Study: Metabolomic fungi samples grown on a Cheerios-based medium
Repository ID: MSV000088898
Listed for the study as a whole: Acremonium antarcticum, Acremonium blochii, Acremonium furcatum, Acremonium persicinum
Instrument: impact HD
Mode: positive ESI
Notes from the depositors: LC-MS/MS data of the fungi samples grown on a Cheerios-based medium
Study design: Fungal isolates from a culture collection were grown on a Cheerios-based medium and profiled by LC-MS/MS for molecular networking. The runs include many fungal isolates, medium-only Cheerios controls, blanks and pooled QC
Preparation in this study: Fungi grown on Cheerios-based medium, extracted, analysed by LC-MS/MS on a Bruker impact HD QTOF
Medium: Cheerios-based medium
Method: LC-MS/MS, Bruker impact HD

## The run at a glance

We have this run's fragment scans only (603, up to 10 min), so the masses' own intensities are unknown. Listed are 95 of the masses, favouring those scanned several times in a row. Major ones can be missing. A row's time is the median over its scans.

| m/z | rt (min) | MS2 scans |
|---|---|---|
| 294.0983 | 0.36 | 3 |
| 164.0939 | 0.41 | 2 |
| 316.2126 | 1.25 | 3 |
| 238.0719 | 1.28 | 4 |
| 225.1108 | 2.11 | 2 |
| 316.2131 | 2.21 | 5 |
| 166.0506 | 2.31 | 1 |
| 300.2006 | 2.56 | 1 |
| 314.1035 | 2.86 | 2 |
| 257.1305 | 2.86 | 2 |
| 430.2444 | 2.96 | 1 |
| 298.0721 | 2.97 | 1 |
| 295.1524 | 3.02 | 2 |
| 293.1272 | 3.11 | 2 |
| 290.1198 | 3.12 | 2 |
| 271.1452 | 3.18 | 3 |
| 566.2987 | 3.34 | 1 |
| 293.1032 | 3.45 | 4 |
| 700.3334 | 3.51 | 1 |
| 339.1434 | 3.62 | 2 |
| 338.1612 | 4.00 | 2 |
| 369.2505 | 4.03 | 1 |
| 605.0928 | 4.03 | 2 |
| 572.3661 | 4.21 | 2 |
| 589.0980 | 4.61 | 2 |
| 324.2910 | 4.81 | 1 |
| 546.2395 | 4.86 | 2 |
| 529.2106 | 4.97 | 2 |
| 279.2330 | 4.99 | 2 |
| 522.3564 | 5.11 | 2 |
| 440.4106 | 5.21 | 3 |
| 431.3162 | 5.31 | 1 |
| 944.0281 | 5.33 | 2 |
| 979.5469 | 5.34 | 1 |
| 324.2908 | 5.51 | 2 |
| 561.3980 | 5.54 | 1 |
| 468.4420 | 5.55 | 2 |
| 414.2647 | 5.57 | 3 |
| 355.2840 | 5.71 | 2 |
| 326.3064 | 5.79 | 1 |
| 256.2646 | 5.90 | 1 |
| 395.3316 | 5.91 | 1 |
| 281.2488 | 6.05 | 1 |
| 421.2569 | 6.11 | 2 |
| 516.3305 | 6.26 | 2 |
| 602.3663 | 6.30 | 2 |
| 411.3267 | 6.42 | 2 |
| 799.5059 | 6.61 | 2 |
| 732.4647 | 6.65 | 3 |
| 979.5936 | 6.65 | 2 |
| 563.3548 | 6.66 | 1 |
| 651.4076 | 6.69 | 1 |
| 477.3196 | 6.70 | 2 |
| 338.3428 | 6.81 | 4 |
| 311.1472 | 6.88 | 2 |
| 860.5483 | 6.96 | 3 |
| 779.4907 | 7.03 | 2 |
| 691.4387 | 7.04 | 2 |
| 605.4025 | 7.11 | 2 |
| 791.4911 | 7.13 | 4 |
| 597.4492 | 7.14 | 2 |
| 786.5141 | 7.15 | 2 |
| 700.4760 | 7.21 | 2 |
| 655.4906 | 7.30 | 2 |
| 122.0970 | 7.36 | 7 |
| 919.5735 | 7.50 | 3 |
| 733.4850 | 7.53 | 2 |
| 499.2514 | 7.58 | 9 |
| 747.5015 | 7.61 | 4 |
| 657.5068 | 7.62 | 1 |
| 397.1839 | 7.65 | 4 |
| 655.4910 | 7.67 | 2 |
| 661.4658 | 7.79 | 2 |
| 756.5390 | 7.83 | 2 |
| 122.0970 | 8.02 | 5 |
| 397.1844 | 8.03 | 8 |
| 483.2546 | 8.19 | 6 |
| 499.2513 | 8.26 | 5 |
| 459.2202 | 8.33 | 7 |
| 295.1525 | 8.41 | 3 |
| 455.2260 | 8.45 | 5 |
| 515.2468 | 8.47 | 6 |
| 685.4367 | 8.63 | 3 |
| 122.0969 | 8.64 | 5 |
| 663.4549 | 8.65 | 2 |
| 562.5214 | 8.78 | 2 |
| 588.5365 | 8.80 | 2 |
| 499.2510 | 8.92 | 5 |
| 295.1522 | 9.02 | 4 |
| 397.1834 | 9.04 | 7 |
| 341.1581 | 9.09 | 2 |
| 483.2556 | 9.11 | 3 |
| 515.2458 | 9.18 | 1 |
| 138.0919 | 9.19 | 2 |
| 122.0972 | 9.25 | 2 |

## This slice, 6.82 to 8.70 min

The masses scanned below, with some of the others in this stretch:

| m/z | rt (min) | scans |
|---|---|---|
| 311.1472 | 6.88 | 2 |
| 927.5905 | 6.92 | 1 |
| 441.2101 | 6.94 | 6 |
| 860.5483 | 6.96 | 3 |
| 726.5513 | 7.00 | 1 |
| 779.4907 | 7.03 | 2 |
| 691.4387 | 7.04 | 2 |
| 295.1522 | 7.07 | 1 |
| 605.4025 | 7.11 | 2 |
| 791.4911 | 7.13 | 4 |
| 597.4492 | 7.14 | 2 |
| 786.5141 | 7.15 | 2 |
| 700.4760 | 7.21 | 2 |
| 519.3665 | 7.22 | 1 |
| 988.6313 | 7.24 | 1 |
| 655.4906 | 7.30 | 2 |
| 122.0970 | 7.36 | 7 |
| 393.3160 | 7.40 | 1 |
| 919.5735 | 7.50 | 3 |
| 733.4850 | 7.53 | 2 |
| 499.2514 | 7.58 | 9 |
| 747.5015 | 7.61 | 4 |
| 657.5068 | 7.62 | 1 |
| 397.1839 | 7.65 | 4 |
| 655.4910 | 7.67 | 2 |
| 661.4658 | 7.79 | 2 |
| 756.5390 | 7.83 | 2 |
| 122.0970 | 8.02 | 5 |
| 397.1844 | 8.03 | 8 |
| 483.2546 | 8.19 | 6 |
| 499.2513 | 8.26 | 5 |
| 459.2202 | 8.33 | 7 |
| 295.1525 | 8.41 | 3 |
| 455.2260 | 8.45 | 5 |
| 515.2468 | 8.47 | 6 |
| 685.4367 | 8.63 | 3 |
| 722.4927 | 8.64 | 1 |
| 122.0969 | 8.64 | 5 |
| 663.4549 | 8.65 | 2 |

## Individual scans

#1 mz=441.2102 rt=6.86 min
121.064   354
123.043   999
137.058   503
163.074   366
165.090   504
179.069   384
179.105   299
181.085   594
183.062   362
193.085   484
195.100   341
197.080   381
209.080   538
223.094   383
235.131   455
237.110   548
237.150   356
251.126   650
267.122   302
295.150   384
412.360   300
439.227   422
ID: C20H34NaO9+; most likely C20H34O9 as [M+Na]+. No structure assigned. A better scan would help confirm this.
Peak assignments:
  121.064 = C6H10NaO+
  137.058 = C6H10NaO2+
  163.074 = C8H12NaO2+
  165.090 = C8H14NaO2+
  179.069 = C8H12NaO3+
  179.105 = C9H16NaO2+
  181.085 = C8H14NaO3+
  193.085 = C9H14NaO3+
  195.100 = C9H16NaO3+
  197.080 = C8H14NaO4+
  223.094 = C10H16NaO4+
  235.131 = C12H20NaO3+
  237.110 = C11H18NaO4+
  237.150 = C14H21O3+
  251.126 = C12H20NaO4+
  267.122 = C12H20NaO5+

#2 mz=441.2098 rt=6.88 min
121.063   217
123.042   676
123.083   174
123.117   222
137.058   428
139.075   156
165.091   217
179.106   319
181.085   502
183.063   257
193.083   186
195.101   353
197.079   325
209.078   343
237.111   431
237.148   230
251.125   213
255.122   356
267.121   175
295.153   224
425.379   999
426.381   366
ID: C20H34NaO9+; most likely C20H34O9 as [M+Na]+. No structure assigned. A better scan would help confirm this.
Peak assignments:
  121.063 = C6H10NaO+
  123.117 = C9H15+
  137.058 = C6H10NaO2+
  139.075 = C6H12NaO2+
  165.091 = C10H13O2+
  179.106 = C9H16NaO2+
  181.085 = C8H14NaO3+
  195.101 = C9H16NaO3+
  197.079 = C8H14NaO4+
  237.111 = C11H18NaO4+
  237.148 = C12H22NaO3+
  255.122 = C11H20NaO5+
  267.121 = C12H20NaO5+
  295.153 = C14H24NaO5+

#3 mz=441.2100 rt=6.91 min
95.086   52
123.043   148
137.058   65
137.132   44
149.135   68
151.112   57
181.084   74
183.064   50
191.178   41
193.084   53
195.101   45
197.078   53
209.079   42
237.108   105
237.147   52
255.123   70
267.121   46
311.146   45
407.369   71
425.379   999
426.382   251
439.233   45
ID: Ion formula C20H34NaO9+; adduct and structure open. A better scan would help confirm this. Some main peaks are unassigned, so the spectrum may be mixed.

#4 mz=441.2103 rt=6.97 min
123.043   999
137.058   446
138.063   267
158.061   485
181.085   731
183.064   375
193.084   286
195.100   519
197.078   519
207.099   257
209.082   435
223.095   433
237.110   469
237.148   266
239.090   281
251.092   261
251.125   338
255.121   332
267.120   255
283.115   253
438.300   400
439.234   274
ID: C20H34NaO9+; most likely C20H34O9 as [M+Na]+. No structure assigned. A better scan would help confirm this.
Peak assignments:
  137.058 = C6H10NaO2+
  181.085 = C8H14NaO3+
  183.064 = C7H12NaO4+
  193.084 = C9H14NaO3+
  195.100 = C9H16NaO3+
  207.099 = C10H16NaO3+
  223.095 = C10H16NaO4+
  237.110 = C11H18NaO4+
  239.090 = C10H16NaO5+
  251.092 = C11H16NaO5+
  251.125 = C12H20NaO4+
  255.121 = C11H20NaO5+

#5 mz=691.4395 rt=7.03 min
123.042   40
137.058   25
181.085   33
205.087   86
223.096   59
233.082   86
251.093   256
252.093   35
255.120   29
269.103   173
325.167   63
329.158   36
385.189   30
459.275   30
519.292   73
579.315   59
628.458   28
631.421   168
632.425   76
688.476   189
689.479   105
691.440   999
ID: C37H64NaO10+; most likely C37H64O10 as [M+Na]+. No structure assigned.
Peak assignments:
  137.058 = C6H10NaO2+
  181.085 = C8H14NaO3+
  205.087 = C12H13O3+
  233.082 = C13H13O4+
  251.093 = C13H15O5+
  255.120 = C11H20NaO5+
  325.167 = C17H25O6+
  385.189 = C19H29O8+
  459.275 = C25H40NaO6+
  579.315 = C29H48NaO10+
  631.421 = C35H60NaO8+ (C2H4O2 lost)
  691.440 = precursor

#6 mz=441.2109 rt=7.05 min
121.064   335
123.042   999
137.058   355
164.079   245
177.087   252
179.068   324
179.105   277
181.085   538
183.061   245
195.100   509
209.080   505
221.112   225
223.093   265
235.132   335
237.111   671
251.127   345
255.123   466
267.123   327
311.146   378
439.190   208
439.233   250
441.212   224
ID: C20H34NaO9+; most likely C20H34O9 as [M+Na]+. No structure assigned. A better scan would help confirm this.
Peak assignments:
  121.064 = C6H10NaO+
  137.058 = C6H10NaO2+
  179.068 = C8H12NaO3+
  179.105 = C9H16NaO2+
  181.085 = C8H14NaO3+
  195.100 = C9H16NaO3+
  235.132 = C12H20NaO3+
  237.111 = C11H18NaO4+
  251.127 = C12H20NaO4+
  441.212 = precursor

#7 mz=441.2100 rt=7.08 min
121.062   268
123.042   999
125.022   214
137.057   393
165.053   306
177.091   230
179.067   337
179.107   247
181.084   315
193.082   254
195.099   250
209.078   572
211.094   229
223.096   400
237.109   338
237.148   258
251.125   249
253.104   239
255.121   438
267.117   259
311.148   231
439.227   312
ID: C20H34NaO9+; most likely C20H34O9 as [M+Na]+. No structure assigned. A better scan would help confirm this.
Peak assignments:
  121.062 = C6H10NaO+
  125.022 = C4H6NaO3+
  165.053 = C7H10NaO3+
  177.091 = C9H14NaO2+
  179.107 = C11H15O2+
  181.084 = C8H14NaO3+
  211.094 = C9H16NaO4+
  223.096 = C10H16NaO4+
  237.148 = C12H22NaO3+
  255.121 = C11H20NaO5+
  311.148 = C14H24NaO6+

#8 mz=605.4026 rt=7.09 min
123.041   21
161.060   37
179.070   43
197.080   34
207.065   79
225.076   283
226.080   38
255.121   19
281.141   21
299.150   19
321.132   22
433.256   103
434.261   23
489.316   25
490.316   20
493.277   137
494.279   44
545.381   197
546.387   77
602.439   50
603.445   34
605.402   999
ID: Tentative composition C33H58NaO8+.
Peak assignments:
  161.060 = C10H9O2+
  179.070 = C8H12NaO3+
  197.080 = C8H14NaO4+
  207.065 = C9H12NaO4+
  225.076 = C11H13O5+
  255.121 = C11H20NaO5+
  281.141 = C15H21O5+
  321.132 = C15H22NaO6+
  433.256 = C23H38NaO6+
  493.277 = C25H42NaO8+
  545.381 = C31H54NaO6+ (C2H4O2 lost)
  605.402 = precursor

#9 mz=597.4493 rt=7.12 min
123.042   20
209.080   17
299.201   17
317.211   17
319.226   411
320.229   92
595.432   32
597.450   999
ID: Tentative composition C36H62NaO5+.
Possible structures for C36H62O5 [M+Na]+ (probability):
  CCC=CCC=CCC(O)CCCCCCCCC(=O)OC(CC=CCC=CCC)CCCCCCCCC(=O)O: 0.10
  something else: 0.90
Peak assignments:
  319.226 = C18H32NaO3+
  597.450 = precursor

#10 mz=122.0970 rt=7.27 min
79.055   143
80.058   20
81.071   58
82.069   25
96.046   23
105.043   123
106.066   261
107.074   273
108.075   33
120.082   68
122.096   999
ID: C8H12N+; most likely C8H11N as [M+H]+. No structure assigned. Class: Pyridines and derivatives.
Possible structures for C8H11N [M+H]+ (probability):
  2,4,6-Trimethylpyridine, Cc1cc(C)nc(C)c1: 0.38
  2,3,6-trimethylpyridine, Cc1ccc(C)c(C)n1: 0.04
  something else: 0.58
Peak assignments:
  79.055 = C6H7+ (C2H5N lost)
  81.071 = C6H9+ (C2H3N lost)
  106.066 = C7H8N+ (CH4 lost)
  107.074 = C7H9N+•
  122.096 = precursor

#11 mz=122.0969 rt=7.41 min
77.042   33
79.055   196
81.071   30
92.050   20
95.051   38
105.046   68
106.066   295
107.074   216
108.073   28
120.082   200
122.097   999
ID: C8H12N+; most likely C8H11N as [M+H]+. No structure assigned.
Possible structures for C8H11N [M+H]+ (probability):
  2,4,6-Trimethylpyridine, Cc1cc(C)nc(C)c1: 0.21
  3,5-Xylidine, Cc1cc(C)cc(N)c1: 0.04
  2,3-Xylidine, Cc1cccc(N)c1C: 0.03
  2,4-Dimethylaniline, Cc1ccc(N)c(C)c1: 0.03
  something else: 0.69
Peak assignments:
  79.055 = C6H7+ (C2H5N lost)
  81.071 = C6H9+ (C2H3N lost)
  92.050 = C6H6N+ (C2H6 lost)
  106.066 = C7H8N+ (CH4 lost)
  107.074 = C7H9N+•
  122.097 = precursor

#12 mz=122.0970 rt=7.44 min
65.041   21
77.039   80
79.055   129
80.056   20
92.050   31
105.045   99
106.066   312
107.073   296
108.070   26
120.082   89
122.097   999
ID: C8H12N+; most likely C8H11N as [M+H]+. No structure assigned.
Possible structures for C8H11N [M+H]+ (probability):
  2,4,6-Trimethylpyridine, Cc1cc(C)nc(C)c1: 0.38
  2,3,6-trimethylpyridine, Cc1ccc(C)c(C)n1: 0.04
  something else: 0.58
Peak assignments:
  77.039 = C6H5+ (C2H7N lost)
  79.055 = C6H7+ (C2H5N lost)
  92.050 = C6H6N+ (C2H6 lost)
  106.066 = C7H8N+ (CH4 lost)
  107.073 = C7H9N+•
  122.097 = precursor

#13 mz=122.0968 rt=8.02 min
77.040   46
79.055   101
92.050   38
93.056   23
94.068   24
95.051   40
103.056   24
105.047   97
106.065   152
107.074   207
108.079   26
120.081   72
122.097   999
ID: Ion formula C8H12N+; adduct and structure open.
Peak assignments:
  77.040 = C6H5+ (C2H7N lost)
  79.055 = C6H7+ (C2H5N lost)
  92.050 = C6H6N+ (C2H6 lost)
  106.065 = C7H8N+ (CH4 lost)
  107.074 = C7H9N+•
  122.097 = precursor

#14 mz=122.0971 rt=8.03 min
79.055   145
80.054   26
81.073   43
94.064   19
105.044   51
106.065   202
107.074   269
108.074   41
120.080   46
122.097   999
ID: C8H12N+; most likely C8H11N as [M+H]+. No structure assigned.
Possible structures for C8H11N [M+H]+ (probability):
  2,4,6-Trimethylpyridine, Cc1cc(C)nc(C)c1: 0.38
  2,3,6-trimethylpyridine, Cc1ccc(C)c(C)n1: 0.04
  something else: 0.58
Peak assignments:
  79.055 = C6H7+ (C2H5N lost)
  106.065 = C7H8N+ (CH4 lost)
  107.074 = C7H9N+•
  122.097 = precursor

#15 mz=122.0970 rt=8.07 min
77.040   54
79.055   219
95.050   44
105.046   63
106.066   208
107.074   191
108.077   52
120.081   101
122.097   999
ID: Ion formula C8H12N+; adduct and structure open. Class: Pyridines and derivatives.
Peak assignments:
  77.040 = C6H5+ (C2H7N lost)
  79.055 = C6H7+ (C2H5N lost)
  106.066 = C7H8N+ (CH4 lost)
  107.074 = C7H9N+•
  122.097 = precursor

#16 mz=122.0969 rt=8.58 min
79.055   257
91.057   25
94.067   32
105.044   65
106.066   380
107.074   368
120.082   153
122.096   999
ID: C8H12N+; most likely C8H11N as [M+H]+. No structure assigned.
Possible structures for C8H11N [M+H]+ (probability):
  2,4,6-Trimethylpyridine, Cc1cc(C)nc(C)c1: 0.38
  2,3,6-trimethylpyridine, Cc1ccc(C)c(C)n1: 0.04
  something else: 0.58
Peak assignments:
  79.055 = C6H7+ (C2H5N lost)
  106.066 = C7H8N+ (CH4 lost)
  107.074 = C7H9N+•
  122.096 = precursor

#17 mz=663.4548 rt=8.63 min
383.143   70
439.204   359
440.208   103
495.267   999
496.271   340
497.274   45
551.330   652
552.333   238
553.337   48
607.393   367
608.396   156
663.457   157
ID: Level 2: Tris(2,4-di-tert-butylphenyl)phosphate | C42H63O4P | [M+H]+ | c1c(C(C)(C)C)ccc(OP(=O)(Oc2ccc(C(C)(C)C)cc2C(C)(C)C)Oc2ccc(C(C)(C)C)cc2C(C)(C)C)c1C(C)(C)C Stereochemistry is not determined.
Peak assignments:
  383.143 = C22H24O4P+
  439.204 = C26H32O4P+
  495.267 = C30H40O4P+
  551.330 = C34H48O4P+
  607.393 = C38H56O4P+ (C4H8 lost)
  663.457 = precursor

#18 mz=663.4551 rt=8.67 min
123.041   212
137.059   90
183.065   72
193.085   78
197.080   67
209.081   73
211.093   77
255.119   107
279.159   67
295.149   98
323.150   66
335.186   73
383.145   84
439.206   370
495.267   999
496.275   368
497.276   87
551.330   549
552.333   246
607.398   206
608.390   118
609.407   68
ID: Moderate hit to Tris(2,4-di-tert-butylphenyl)phosphate, CC(C)(C)c1cc(C(C)(C)C)ccc1OP(=O)(Oc1ccc(C(C)(C)C)cc1C(C)(C)C)Oc1ccc(C(C)(C)C)cc1C(C)(C)C; C42H63O4P as [M+H]+. The formula is firmer than the structure.
Peak assignments:
  383.145 = C22H24O4P+
  439.206 = C26H32O4P+
  495.267 = C30H40O4P+
  496.275 = C30H41O4P+•
  551.330 = C34H48O4P+
  607.398 = C38H56O4P+ (C4H8 lost)

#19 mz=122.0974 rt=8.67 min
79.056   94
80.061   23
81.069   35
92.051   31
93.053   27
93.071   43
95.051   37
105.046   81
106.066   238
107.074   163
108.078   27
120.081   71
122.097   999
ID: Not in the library, but it fragments like 3,5-Dimethylpyridine (Cc1cncc(C)c1) offset by +14.0157 = +CH2. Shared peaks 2, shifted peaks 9. That gives C8H11N ([M+H]+). Most simply one more CH2 (methylated form or homolog), position undetermined. Treat the relationship as a lead only.
Peak assignments:
  79.056 = C6H7+ (C2H5N lost)
  81.069 = C6H9+ (C2H3N lost)
  92.051 = C6H6N+ (C2H6 lost)
  93.071 = C7H9+ (CH3N lost)
  106.066 = C7H8N+ (CH4 lost)
  107.074 = C7H9N+•
  122.097 = precursor

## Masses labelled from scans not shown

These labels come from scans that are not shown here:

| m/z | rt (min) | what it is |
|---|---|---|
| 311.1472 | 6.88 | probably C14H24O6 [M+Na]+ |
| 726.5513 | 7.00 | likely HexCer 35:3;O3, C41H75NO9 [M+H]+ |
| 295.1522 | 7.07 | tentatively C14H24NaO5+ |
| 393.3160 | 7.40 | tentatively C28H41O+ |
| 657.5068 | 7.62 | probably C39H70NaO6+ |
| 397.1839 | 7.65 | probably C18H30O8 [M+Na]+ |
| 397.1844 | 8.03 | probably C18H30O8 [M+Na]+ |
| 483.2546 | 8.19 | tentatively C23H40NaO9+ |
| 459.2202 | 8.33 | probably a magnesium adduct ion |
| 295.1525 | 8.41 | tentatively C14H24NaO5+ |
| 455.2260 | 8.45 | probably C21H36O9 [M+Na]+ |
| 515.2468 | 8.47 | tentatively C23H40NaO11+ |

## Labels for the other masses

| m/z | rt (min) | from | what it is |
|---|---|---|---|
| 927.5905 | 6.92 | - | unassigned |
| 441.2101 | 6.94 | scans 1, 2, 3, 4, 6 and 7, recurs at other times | probably C20H34O9 [M+Na]+ (perhaps background, or a peak's tail) |
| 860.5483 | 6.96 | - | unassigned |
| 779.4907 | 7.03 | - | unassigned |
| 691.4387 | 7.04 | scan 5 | probably C37H64O10 [M+Na]+ |
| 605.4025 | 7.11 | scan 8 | tentatively C33H58NaO8+ |
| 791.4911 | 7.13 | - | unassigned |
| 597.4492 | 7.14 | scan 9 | tentatively C36H62NaO5+ |
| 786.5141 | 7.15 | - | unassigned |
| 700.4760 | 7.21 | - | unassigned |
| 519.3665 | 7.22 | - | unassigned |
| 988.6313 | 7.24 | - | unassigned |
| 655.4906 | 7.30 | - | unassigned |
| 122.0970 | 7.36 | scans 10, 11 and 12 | probably C8H11N [M+H]+ |
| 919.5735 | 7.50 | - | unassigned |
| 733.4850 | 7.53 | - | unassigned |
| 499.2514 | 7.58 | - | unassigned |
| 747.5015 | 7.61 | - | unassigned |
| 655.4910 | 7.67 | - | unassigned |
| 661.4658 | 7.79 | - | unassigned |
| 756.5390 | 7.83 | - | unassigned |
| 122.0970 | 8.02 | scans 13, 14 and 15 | probably C8H11N [M+H]+ |
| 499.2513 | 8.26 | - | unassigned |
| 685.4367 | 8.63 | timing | probably [M+Na]+ of the molecule that gives 663.4549 (putatively Tris(2,4-di-tert-butylphenyl)phosphate), usually a lab contaminant |
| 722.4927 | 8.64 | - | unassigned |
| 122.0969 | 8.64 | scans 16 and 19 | probably C8H11N [M+H]+ |
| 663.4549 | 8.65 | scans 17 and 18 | putatively Tris(2,4-di-tert-butylphenyl)phosphate, C42H63O4P [M+H]+, usually a lab contaminant |

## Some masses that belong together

- At 8.65 min, 2 masses probably come from one molecule, putatively Tris(2,4-di-tert-butylphenyl)phosphate (C42H63O4P), usually a lab contaminant: 663.4549 [M+H]+ and 685.4367 [M+Na]+.